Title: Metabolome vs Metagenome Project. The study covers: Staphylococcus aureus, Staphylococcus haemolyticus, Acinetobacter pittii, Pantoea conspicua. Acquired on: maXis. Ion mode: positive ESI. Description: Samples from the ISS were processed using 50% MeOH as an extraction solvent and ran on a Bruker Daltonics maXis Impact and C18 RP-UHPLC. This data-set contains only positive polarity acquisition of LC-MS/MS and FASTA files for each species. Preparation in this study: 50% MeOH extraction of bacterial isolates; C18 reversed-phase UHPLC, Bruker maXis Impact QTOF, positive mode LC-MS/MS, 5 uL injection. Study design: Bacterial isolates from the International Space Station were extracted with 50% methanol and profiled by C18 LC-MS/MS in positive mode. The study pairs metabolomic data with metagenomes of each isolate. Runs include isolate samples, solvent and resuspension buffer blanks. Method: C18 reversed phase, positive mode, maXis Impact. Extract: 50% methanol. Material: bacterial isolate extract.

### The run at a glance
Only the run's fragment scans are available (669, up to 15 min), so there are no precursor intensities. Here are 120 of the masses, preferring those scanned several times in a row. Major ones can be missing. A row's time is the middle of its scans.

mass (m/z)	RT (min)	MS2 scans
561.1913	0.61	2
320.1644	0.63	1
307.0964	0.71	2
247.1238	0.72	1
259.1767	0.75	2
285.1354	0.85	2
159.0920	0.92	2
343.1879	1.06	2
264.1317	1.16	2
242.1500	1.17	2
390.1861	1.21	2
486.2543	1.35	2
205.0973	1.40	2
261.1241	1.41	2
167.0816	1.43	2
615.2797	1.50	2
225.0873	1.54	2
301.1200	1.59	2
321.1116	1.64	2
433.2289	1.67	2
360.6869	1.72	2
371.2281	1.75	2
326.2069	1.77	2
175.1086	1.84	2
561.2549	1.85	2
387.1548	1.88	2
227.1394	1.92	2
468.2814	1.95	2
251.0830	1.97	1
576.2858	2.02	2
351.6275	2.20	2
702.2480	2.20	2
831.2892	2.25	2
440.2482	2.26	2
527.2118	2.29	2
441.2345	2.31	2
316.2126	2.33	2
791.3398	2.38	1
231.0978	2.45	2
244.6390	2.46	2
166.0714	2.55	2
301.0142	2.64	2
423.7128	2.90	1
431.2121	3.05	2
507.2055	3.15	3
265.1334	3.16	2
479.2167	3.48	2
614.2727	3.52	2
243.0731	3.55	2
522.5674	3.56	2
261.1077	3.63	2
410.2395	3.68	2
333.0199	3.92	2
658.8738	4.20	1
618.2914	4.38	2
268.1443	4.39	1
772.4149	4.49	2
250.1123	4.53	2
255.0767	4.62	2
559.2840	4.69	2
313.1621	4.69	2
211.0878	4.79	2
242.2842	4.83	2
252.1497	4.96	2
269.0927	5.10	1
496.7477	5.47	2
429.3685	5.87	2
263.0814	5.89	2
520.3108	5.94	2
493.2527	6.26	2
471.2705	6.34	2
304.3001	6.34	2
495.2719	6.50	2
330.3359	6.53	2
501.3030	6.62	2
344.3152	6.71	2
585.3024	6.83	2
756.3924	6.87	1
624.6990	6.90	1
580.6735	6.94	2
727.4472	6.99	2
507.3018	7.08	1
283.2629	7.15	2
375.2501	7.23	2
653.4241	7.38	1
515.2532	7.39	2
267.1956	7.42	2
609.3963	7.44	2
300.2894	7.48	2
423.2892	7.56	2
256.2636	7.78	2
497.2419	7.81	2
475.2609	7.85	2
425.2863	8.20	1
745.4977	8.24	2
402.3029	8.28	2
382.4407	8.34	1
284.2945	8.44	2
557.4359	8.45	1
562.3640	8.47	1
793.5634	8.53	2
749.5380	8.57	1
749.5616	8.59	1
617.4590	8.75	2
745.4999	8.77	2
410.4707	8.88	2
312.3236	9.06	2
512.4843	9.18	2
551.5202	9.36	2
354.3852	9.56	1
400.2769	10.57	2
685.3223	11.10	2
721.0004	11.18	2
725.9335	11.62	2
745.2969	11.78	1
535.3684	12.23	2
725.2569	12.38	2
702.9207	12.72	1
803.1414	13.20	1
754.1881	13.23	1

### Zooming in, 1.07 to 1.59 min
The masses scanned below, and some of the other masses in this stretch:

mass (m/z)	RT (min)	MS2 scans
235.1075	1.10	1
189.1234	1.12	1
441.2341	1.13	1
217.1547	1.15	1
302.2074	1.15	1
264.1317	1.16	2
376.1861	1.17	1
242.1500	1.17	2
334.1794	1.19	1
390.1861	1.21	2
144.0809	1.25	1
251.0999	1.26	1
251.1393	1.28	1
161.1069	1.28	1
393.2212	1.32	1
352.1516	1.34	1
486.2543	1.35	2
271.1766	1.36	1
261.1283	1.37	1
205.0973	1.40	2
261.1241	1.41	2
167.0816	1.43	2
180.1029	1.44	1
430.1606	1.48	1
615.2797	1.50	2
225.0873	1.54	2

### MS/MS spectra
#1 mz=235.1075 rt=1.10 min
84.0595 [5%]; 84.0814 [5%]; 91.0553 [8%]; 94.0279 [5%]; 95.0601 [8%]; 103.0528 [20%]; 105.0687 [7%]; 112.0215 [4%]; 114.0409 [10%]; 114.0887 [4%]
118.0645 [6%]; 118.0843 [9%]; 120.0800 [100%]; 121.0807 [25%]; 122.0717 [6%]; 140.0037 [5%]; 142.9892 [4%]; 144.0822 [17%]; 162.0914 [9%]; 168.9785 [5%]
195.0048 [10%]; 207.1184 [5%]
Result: Ion C12H15N2O3+, likely [M+H]+ of C12H14N2O3; structure open.
Assigned peaks:
  84.0814 C5H10N+
  94.0279 C5H4NO+
  95.0601 C5H7N2+
  118.0645 C8H8N+
  120.0800 C8H10N+
  162.0914 C10H12NO+

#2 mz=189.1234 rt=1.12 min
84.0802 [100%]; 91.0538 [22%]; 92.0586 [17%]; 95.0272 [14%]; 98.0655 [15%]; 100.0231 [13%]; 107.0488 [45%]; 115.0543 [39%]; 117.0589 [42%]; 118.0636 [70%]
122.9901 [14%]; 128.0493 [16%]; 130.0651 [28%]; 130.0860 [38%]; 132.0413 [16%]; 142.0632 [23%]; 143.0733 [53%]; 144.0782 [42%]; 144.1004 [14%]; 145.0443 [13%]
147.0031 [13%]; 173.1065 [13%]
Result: Ion C8H17N2O3+, likely [M+H]+ of C8H16N2O3; structure open. Much of the strong signal is not assigned to this ion.

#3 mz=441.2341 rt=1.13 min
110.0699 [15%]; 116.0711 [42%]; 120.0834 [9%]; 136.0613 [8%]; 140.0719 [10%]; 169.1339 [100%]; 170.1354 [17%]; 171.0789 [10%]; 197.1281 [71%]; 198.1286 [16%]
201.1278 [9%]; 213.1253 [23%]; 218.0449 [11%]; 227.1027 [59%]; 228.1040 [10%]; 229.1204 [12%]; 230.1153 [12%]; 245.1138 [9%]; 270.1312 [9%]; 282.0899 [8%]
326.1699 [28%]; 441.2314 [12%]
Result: Best ion formula, uncertain: C20H33N4O7+. A better scan would help confirm this.
Assigned peaks:
  116.0711 C5H10NO2+
  169.1339 C9H17N2O+
  171.0789 C10H9N3+•
  197.1281 C10H17N2O2+
  201.1278 C14H17O+
  213.1253 C13H15N3+•
  218.0449 C11H8NO4+
  227.1027 C10H15N2O4+
  229.1204 C13H15N3O+•
  245.1138 C10H17N2O5+
  326.1699 C15H24N3O5+
  441.2314 precursor

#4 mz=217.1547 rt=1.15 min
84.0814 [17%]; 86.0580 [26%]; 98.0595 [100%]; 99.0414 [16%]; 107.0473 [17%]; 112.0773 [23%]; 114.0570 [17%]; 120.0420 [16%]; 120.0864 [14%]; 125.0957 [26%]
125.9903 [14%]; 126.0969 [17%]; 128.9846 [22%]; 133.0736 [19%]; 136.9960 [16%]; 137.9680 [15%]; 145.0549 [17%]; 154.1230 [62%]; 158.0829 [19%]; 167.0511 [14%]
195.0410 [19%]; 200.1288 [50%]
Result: Ion C10H21N2O3+, likely [M+H]+ of C10H20N2O3; structure open. Much of the strong signal is not assigned to this ion.

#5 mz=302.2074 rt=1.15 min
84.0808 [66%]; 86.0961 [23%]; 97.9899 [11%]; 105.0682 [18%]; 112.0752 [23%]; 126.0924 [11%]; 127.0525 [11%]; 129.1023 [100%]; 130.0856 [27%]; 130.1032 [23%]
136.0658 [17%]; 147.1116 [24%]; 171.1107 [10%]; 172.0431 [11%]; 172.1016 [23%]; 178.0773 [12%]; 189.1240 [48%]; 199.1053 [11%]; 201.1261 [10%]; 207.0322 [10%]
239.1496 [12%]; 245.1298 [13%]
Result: Ion C14H28N3O4+, likely [M+H]+ of C14H27N3O4; structure open.
Assigned peaks:
  84.0808 C5H10N+
  86.0961 C5H12N+
  112.0752 C6H10NO+
  129.1023 C6H13N2O+
  130.0856 C6H12NO2+
  189.1240 C8H17N2O3+
  201.1261 C12H15N3+•
Ranked candidates for C14H27N3O4 [M+H]+:
  CC(=O)NC(CC(C)C)C(=O)NC(CCCCN)C(=O)O, p=20%
  CCC(C)C(N)C(=O)NC(CCCCNC(C)=O)C(=O)O (in silico), p=3%
  none of these, p=77%

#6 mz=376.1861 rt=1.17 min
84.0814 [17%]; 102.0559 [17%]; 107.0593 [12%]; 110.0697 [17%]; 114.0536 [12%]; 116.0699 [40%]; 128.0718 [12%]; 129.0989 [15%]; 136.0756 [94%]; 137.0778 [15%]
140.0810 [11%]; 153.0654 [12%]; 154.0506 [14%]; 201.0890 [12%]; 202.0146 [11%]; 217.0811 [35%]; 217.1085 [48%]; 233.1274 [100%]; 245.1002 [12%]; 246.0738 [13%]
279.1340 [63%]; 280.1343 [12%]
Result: Ion C19H26N3O5+, likely [M+H]+ of C19H25N3O5; structure open.
Assigned peaks:
  84.0814 C5H10N+
  107.0593 C6H7N2+
  116.0699 C5H10NO2+
  136.0756 C8H10NO+
  140.0810 C6H10N3O+
  153.0654 C7H9N2O2+
  154.0506 C7H8NO3+
  201.0890 C11H11N3O+•
  217.0811 C8H13N2O5+
  217.1085 C13H15NO2+•
  233.1274 C13H17N2O2+
  245.1002 C9H15N3O5+•
  279.1340 C14H19N2O4+
  280.1343 C18H18NO2+
Ranked candidates for C19H25N3O5 [M+H]+:
  Pro-Tyr-Pro, O=C(NC(Cc1ccc(O)cc1)C(=O)N1CCCC1C(=O)O)C1CCCN1, p=31%
  Tyr-Pro-Pro, NC(Cc1ccc(O)cc1)C(=O)N1CCCC1C(=O)N1CCCC1C(=O)O, p=9%
  O=C(NC(Cc1cccc(O)c1)C(=O)N1CCCC1C(=O)O)C1CCCN1 (in silico), p=4%
  O=C(NC(Cc1ccc(O)cc1)C(=O)OC(=O)N1CCCC1)C1CCCN1, p=3%
  O=C(NC(Cc1ccccc1O)C(=O)N1CCCC1C(=O)O)C1CCCN1 (in silico), p=3%
  none of these, p=50%

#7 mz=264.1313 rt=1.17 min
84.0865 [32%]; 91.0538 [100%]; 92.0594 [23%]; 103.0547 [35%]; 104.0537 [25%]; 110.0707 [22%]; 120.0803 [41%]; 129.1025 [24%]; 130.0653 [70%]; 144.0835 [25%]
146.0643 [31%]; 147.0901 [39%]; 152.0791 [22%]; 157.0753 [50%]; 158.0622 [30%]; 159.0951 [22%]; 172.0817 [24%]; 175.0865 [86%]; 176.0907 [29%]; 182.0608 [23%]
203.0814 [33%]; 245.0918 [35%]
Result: Low-mass fragments fit 129.1025 C6H13N2O+, 120.0803 C8H10N+, 110.0707 C5H8N3+, 91.0538 C7H7+. Often a marker: 120.0803 (phenylalanine immonium), 110.0707 (histidine immonium), 91.0538 (benzyl or tropylium); isomers are possible.

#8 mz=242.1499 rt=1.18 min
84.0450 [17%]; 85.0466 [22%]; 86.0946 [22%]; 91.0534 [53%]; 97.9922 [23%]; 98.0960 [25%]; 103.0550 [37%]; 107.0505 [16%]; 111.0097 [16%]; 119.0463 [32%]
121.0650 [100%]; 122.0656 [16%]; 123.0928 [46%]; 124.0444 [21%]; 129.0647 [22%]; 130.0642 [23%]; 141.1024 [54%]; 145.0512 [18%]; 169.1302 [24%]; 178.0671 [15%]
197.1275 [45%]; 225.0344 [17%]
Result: Best ion formula, uncertain: C11H20N3O3+. Another ion of the same compound would help confirm this.

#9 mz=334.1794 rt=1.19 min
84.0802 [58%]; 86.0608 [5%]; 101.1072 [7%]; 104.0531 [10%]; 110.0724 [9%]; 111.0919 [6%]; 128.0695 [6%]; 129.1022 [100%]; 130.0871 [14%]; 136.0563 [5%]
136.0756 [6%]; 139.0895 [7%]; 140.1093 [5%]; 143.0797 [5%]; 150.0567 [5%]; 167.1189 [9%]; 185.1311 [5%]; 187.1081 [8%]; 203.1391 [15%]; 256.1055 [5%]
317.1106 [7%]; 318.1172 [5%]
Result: Ion C14H28N3O4S+, likely [M+H]+ of C14H27N3O4S; structure open.
Assigned peaks:
  84.0802 C5H10N+
  86.0608 C4H8NO+
  101.1072 C5H13N2+
  104.0531 C4H10NS+
  111.0919 C6H11N2+
  128.0695 C6H10NO2+
  129.1022 C6H13N2O+
  136.0756 C8H10NO+
  187.1081 C8H15N2O3+
  203.1391 C9H19N2O3+

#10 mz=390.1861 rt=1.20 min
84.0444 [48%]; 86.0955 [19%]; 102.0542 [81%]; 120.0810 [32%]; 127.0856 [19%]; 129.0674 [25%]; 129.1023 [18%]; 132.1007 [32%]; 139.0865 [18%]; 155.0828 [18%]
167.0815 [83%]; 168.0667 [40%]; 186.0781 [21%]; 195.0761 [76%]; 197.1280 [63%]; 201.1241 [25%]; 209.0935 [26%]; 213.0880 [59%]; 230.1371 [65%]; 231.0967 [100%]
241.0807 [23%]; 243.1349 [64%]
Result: Tentatively Glu-Glu-Ile, CCC(C)C(NC(=O)C(CCC(=O)O)NC(=O)C(N)CCC(=O)O)C(=O)O or a related isomer (C16H27N3O8, [M+H]+).
Assigned peaks:
  84.0444 C4H6NO+
  86.0955 C5H12N+
  102.0542 C4H8NO2+
  120.0810 C8H10N+
  127.0856 C6H11N2O+
  129.1023 C6H13N2O+
  139.0865 C7H11N2O+
  167.0815 C8H11N2O2+
  186.0781 C11H10N2O+•
  195.0761 C9H11N2O3+
  197.1280 C10H17N2O2+
  201.1241 C9H17N2O3+
  209.0935 C13H11N3+•
  213.0880 C9H13N2O4+
  230.1371 C11H20NO4+
  231.0967 C9H15N2O5+
  241.0807 C10H13N2O5+
  243.1349 C11H19N2O4+

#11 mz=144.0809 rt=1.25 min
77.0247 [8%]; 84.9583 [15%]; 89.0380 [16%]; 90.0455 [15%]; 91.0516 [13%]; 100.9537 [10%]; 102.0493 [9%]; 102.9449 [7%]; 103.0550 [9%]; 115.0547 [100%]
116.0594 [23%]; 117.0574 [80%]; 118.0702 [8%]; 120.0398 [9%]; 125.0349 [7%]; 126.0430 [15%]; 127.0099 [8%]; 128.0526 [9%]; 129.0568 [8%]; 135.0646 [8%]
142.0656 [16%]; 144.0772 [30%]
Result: Composition C10H10N+; not identified further.
Assigned peaks:
  89.0380 C7H5+
  90.0455 C7H6+•
  103.0550 C8H7+
  115.0547 C9H7+
  117.0574 C8H7N+•

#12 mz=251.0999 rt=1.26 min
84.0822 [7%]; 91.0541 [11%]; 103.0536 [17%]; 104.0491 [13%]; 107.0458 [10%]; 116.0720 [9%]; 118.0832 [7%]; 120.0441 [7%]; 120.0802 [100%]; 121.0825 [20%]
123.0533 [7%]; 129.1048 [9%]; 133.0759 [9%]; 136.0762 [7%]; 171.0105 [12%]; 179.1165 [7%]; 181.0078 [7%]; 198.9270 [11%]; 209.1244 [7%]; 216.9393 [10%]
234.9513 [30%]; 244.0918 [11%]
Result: Best ion formula, uncertain: C10H16N2NaO4+. Another ion of the same compound would help confirm this.
Assigned peaks:
  91.0541 C7H7+
  103.0536 C8H7+
  104.0491 C7H6N+
  120.0441 C7H6NO+
  120.0802 C8H10N+
  123.0533 C4H8N2NaO+
  133.0759 C8H9N2+
  136.0762 C8H10NO+

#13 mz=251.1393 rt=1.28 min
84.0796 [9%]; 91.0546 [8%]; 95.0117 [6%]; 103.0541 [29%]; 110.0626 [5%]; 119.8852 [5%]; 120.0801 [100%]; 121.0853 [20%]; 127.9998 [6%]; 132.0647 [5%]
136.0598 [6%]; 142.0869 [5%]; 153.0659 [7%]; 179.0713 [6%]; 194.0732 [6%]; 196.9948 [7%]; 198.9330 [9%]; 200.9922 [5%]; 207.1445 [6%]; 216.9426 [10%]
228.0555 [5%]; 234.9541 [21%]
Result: Ion C13H19N2O3+, likely [M+H]+ of C13H18N2O3; structure open. Likely class: Carboxylic acids and derivatives.
Assigned peaks:
  91.0546 C7H7+
  95.0117 C5H3O2+
  103.0541 C8H7+
  120.0801 C8H10N+
  132.0647 C5H10NO3+
  142.0869 C7H12NO2+
  153.0659 C7H9N2O2+
Ranked candidates for C13H18N2O3 [M+H]+:
  COC(=O)C(C)NC(=O)C(N)Cc1ccccc1, p=7%
  2-[3-(methylamino)propanoylamino]-3-phenylpropanoic acid, CNCCC(=O)NC(Cc1ccccc1)C(=O)O (in silico), p=4%
  none of these, p=89%

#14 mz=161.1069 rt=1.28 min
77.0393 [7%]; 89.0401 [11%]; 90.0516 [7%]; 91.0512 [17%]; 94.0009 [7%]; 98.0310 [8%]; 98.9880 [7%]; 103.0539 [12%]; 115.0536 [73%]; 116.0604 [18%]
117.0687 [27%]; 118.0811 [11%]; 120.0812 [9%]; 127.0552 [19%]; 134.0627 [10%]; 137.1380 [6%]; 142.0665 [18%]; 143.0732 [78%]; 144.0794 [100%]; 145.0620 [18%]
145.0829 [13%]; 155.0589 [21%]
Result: Best ion formula, uncertain: C10H13N2+. Another ion of the same compound would help confirm this.

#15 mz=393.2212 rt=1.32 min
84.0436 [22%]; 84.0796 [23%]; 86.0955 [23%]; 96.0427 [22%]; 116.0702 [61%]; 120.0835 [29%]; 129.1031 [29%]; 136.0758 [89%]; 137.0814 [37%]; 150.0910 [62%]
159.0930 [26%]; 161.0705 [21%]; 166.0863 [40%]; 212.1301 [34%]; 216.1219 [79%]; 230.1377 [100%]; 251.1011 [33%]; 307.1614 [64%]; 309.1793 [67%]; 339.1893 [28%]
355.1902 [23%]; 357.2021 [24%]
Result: Mass differences fit 3 H2O to 339.1893. Low-mass fragments fit 136.0758 C8H10NO+, 116.0702 C5H10NO2+, 86.0955 C5H12N+, 84.0436 C4H6NO+. Often a marker: 136.0758 (tyrosine immonium), 86.0955 (leucine or isoleucine immonium), 84.0436 (glutamate or glutamine fragment); isomers are possible.

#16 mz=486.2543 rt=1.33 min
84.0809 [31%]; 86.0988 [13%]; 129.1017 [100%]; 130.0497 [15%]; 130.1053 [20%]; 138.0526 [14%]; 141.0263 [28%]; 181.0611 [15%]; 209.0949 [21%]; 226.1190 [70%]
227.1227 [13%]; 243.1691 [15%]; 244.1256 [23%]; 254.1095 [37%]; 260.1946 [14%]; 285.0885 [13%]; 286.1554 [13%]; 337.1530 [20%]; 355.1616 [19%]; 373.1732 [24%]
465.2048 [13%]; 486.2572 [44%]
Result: Low-mass fragments fit 130.0497 C5H8NO3+, 84.0809 C5H10N+. Often a marker: 84.0809 (lysine or pipecolate immonium); isomers are possible.

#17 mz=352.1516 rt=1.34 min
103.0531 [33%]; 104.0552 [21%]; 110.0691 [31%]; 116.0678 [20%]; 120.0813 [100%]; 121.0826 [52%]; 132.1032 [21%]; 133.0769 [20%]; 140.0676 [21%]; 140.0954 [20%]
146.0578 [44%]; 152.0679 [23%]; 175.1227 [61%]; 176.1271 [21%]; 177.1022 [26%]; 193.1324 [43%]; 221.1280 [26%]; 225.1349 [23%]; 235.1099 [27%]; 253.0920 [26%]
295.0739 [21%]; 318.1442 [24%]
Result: Low-mass fragments fit 120.0813 C8H10N+. Often a marker: 120.0813 (phenylalanine immonium); isomers are possible.

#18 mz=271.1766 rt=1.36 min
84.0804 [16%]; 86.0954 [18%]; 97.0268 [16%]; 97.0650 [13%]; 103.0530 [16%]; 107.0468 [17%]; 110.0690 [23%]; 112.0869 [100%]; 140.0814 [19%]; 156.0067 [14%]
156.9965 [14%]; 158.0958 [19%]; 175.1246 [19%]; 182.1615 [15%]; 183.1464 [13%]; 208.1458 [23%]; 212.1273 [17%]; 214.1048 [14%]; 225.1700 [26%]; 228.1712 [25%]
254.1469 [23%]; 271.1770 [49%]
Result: Best ion formula, uncertain: C12H23N4O3+.
Assigned peaks:
  84.0804 C5H10N+
  86.0954 C5H12N+
  97.0268 C3H3N3O+•
  97.0650 C6H9O+
  107.0468 C5H5N3+•
  112.0869 C5H10N3+
  140.0814 C6H10N3O+
  158.0958 C11H12N+
  212.1273 C11H18NO3+
  214.1048 C8H14N4O3+•
  225.1700 C11H21N4O+
  228.1712 C11H22N3O2+
  271.1770 precursor

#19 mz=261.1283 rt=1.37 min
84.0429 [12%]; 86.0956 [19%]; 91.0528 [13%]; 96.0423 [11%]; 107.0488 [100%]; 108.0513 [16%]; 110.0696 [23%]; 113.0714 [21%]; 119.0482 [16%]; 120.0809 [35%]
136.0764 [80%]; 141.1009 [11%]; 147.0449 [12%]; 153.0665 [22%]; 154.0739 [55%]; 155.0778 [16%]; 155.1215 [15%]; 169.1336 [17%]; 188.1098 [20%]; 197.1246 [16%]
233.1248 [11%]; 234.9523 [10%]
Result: Tentative formulas, best first: C11H21N2O3S+ 0.09. Low-mass fragments fit 169.1336 C9H17N2O+, 113.0714 C5H9N2O+.

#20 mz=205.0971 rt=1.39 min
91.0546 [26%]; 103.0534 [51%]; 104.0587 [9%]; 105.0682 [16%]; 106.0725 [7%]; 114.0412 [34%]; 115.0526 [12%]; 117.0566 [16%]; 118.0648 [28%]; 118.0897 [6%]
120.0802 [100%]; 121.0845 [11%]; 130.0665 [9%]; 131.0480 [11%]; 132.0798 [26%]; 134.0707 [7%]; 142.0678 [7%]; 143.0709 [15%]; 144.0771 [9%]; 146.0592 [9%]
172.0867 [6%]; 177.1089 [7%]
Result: Composition C11H13N2O2+; not identified further.
Assigned peaks:
  91.0546 C7H7+
  103.0534 C8H7+
  117.0566 C8H7N+•
  118.0648 C8H8N+
  120.0802 C8H10N+
  131.0480 C9H7O+
  132.0798 C9H10N+
  146.0592 C9H8NO+

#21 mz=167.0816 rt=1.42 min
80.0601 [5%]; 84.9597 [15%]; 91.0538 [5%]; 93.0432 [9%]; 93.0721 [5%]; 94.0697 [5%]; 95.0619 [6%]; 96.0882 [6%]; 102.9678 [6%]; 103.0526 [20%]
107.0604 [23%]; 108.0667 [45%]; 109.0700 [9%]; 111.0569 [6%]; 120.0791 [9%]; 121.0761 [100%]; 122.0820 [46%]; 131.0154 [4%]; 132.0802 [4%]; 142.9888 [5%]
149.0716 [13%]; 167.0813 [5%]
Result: Ion C8H11N2O2+, likely [M+H]+ of C8H10N2O2; structure open. A better scan would help confirm this.
Assigned peaks:
  91.0538 C7H7+
  107.0604 C6H7N2+
  121.0761 C7H9N2+
  149.0716 C8H9N2O+
  167.0813 precursor

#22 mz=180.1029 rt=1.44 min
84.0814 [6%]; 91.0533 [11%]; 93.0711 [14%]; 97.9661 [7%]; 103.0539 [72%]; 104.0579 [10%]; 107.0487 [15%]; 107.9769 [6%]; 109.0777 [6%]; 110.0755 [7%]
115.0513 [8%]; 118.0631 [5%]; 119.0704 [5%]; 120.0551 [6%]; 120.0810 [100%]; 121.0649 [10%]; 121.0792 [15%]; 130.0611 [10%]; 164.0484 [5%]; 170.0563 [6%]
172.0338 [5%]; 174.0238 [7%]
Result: Ion C10H14NO2+, likely [M+H]+ of C10H13NO2; structure open.
Assigned peaks:
  84.0814 C5H10N+
  91.0533 C7H7+
  103.0539 C8H7+
  107.0487 C7H7O+
  120.0810 C8H10N+
  121.0649 C8H9O+

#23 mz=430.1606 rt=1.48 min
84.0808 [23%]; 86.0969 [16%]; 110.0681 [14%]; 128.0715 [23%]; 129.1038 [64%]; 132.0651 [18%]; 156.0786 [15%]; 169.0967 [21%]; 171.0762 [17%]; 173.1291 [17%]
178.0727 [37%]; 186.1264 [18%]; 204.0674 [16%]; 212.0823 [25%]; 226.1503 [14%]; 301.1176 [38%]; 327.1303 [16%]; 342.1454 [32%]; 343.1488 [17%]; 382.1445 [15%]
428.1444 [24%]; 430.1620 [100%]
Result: Mass differences fit C5H7NO3 to 301.1176. Low-mass fragments fit 171.0762 C7H11N2O3+, 132.0651 C5H10NO3+, 86.0969 C5H12N+, 84.0808 C5H10N+. Often a marker: 86.0969 (leucine or isoleucine immonium), 84.0808 (lysine or pipecolate immonium); isomers are possible.

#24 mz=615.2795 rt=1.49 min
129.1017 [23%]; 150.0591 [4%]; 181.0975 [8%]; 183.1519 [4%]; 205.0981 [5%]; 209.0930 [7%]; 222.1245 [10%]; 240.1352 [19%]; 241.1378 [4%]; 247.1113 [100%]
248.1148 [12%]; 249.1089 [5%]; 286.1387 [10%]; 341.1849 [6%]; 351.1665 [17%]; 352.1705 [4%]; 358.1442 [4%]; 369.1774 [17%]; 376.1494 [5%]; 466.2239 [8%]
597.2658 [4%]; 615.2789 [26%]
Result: Ion C26H43N6O9S+, likely [M+H]+ of C26H42N6O9S; structure open.
Assigned peaks:
  129.1017 C6H13N2O+
  181.0975 C9H13N2O2+
  205.0981 C11H13N2O2+
  209.0930 C10H13N2O3+
  369.1774 C16H25N4O6+
  615.2789 precursor
Ranked candidates for C26H42N6O9S [M+H]+:
  CSCCC(NC(=O)C1CCCN1C(=O)C(CCC(=O)O)NC(=O)C(CCCCN)NC(=O)C1CCC(=O)N1)C(=O)O (in silico), p=23%
  none of these, p=77%

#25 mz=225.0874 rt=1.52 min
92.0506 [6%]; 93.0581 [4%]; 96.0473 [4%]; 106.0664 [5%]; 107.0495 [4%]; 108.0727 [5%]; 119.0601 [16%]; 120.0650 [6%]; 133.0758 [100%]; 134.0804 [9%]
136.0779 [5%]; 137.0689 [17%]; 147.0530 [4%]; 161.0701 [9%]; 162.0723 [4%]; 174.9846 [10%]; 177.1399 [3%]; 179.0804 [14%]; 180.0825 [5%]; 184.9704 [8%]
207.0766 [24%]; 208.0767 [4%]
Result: Ion C10H13N2O4+, likely [M+H]+ of C10H12N2O4; structure open.
Assigned peaks:
  107.0495 C7H7O+
  119.0601 C7H7N2+
  133.0758 C8H9N2+
  161.0701 C9H9N2O+
  179.0804 C9H11N2O2+
  207.0766 C10H11N2O3+

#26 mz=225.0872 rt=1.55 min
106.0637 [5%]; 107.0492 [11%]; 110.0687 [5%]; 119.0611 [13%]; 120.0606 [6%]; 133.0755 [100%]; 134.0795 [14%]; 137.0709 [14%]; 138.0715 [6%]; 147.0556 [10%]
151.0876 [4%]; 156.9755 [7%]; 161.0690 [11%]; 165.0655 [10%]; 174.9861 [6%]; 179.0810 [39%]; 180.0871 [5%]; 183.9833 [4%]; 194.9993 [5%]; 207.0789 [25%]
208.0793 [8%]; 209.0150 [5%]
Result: Ion C10H13N2O4+, likely [M+H]+ of C10H12N2O4; structure open.
Assigned peaks:
  107.0492 C7H7O+
  119.0611 C7H7N2+
  133.0755 C8H9N2+
  137.0709 C7H9N2O+
  147.0556 C8H7N2O+
  165.0655 C8H9N2O2+
  179.0810 C9H11N2O2+

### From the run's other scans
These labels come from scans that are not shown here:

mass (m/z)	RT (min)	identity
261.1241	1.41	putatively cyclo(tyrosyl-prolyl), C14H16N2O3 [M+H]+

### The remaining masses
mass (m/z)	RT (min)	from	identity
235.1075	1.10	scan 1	probably C12H14N2O3 [M+H]+
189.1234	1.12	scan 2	probably C8H16N2O3 [M+H]+ (the spectrum may be mixed)
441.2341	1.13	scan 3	tentatively C20H33N4O7+
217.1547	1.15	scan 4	probably C10H20N2O3 [M+H]+ (the spectrum may be mixed)
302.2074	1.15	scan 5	probably C14H27N3O4 [M+H]+
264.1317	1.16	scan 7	unknown
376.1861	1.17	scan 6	probably C19H25N3O5 [M+H]+
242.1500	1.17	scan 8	tentatively C11H20N3O3+
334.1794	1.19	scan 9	probably C14H27N3O4S [M+H]+
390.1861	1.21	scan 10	tentatively Glu-Glu-Ile or an isomer, C16H27N3O8 [M+H]+
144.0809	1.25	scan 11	C10H10N+
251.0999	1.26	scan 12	tentatively C10H16N2NaO4+
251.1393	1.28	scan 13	probably C13H18N2O3 [M+H]+
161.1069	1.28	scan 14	tentatively C10H13N2+
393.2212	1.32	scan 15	unknown
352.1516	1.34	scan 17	unknown
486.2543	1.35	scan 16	unknown
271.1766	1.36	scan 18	tentatively C12H23N4O3+
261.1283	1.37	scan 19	unknown
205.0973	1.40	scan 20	C11H13N2O2+
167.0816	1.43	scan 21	probably C8H10N2O2 [M+H]+
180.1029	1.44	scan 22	probably C10H13NO2 [M+H]+
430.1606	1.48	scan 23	unknown
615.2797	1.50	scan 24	probably C26H42N6O9S [M+H]+
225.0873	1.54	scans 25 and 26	probably C10H12N2O4 [M+H]+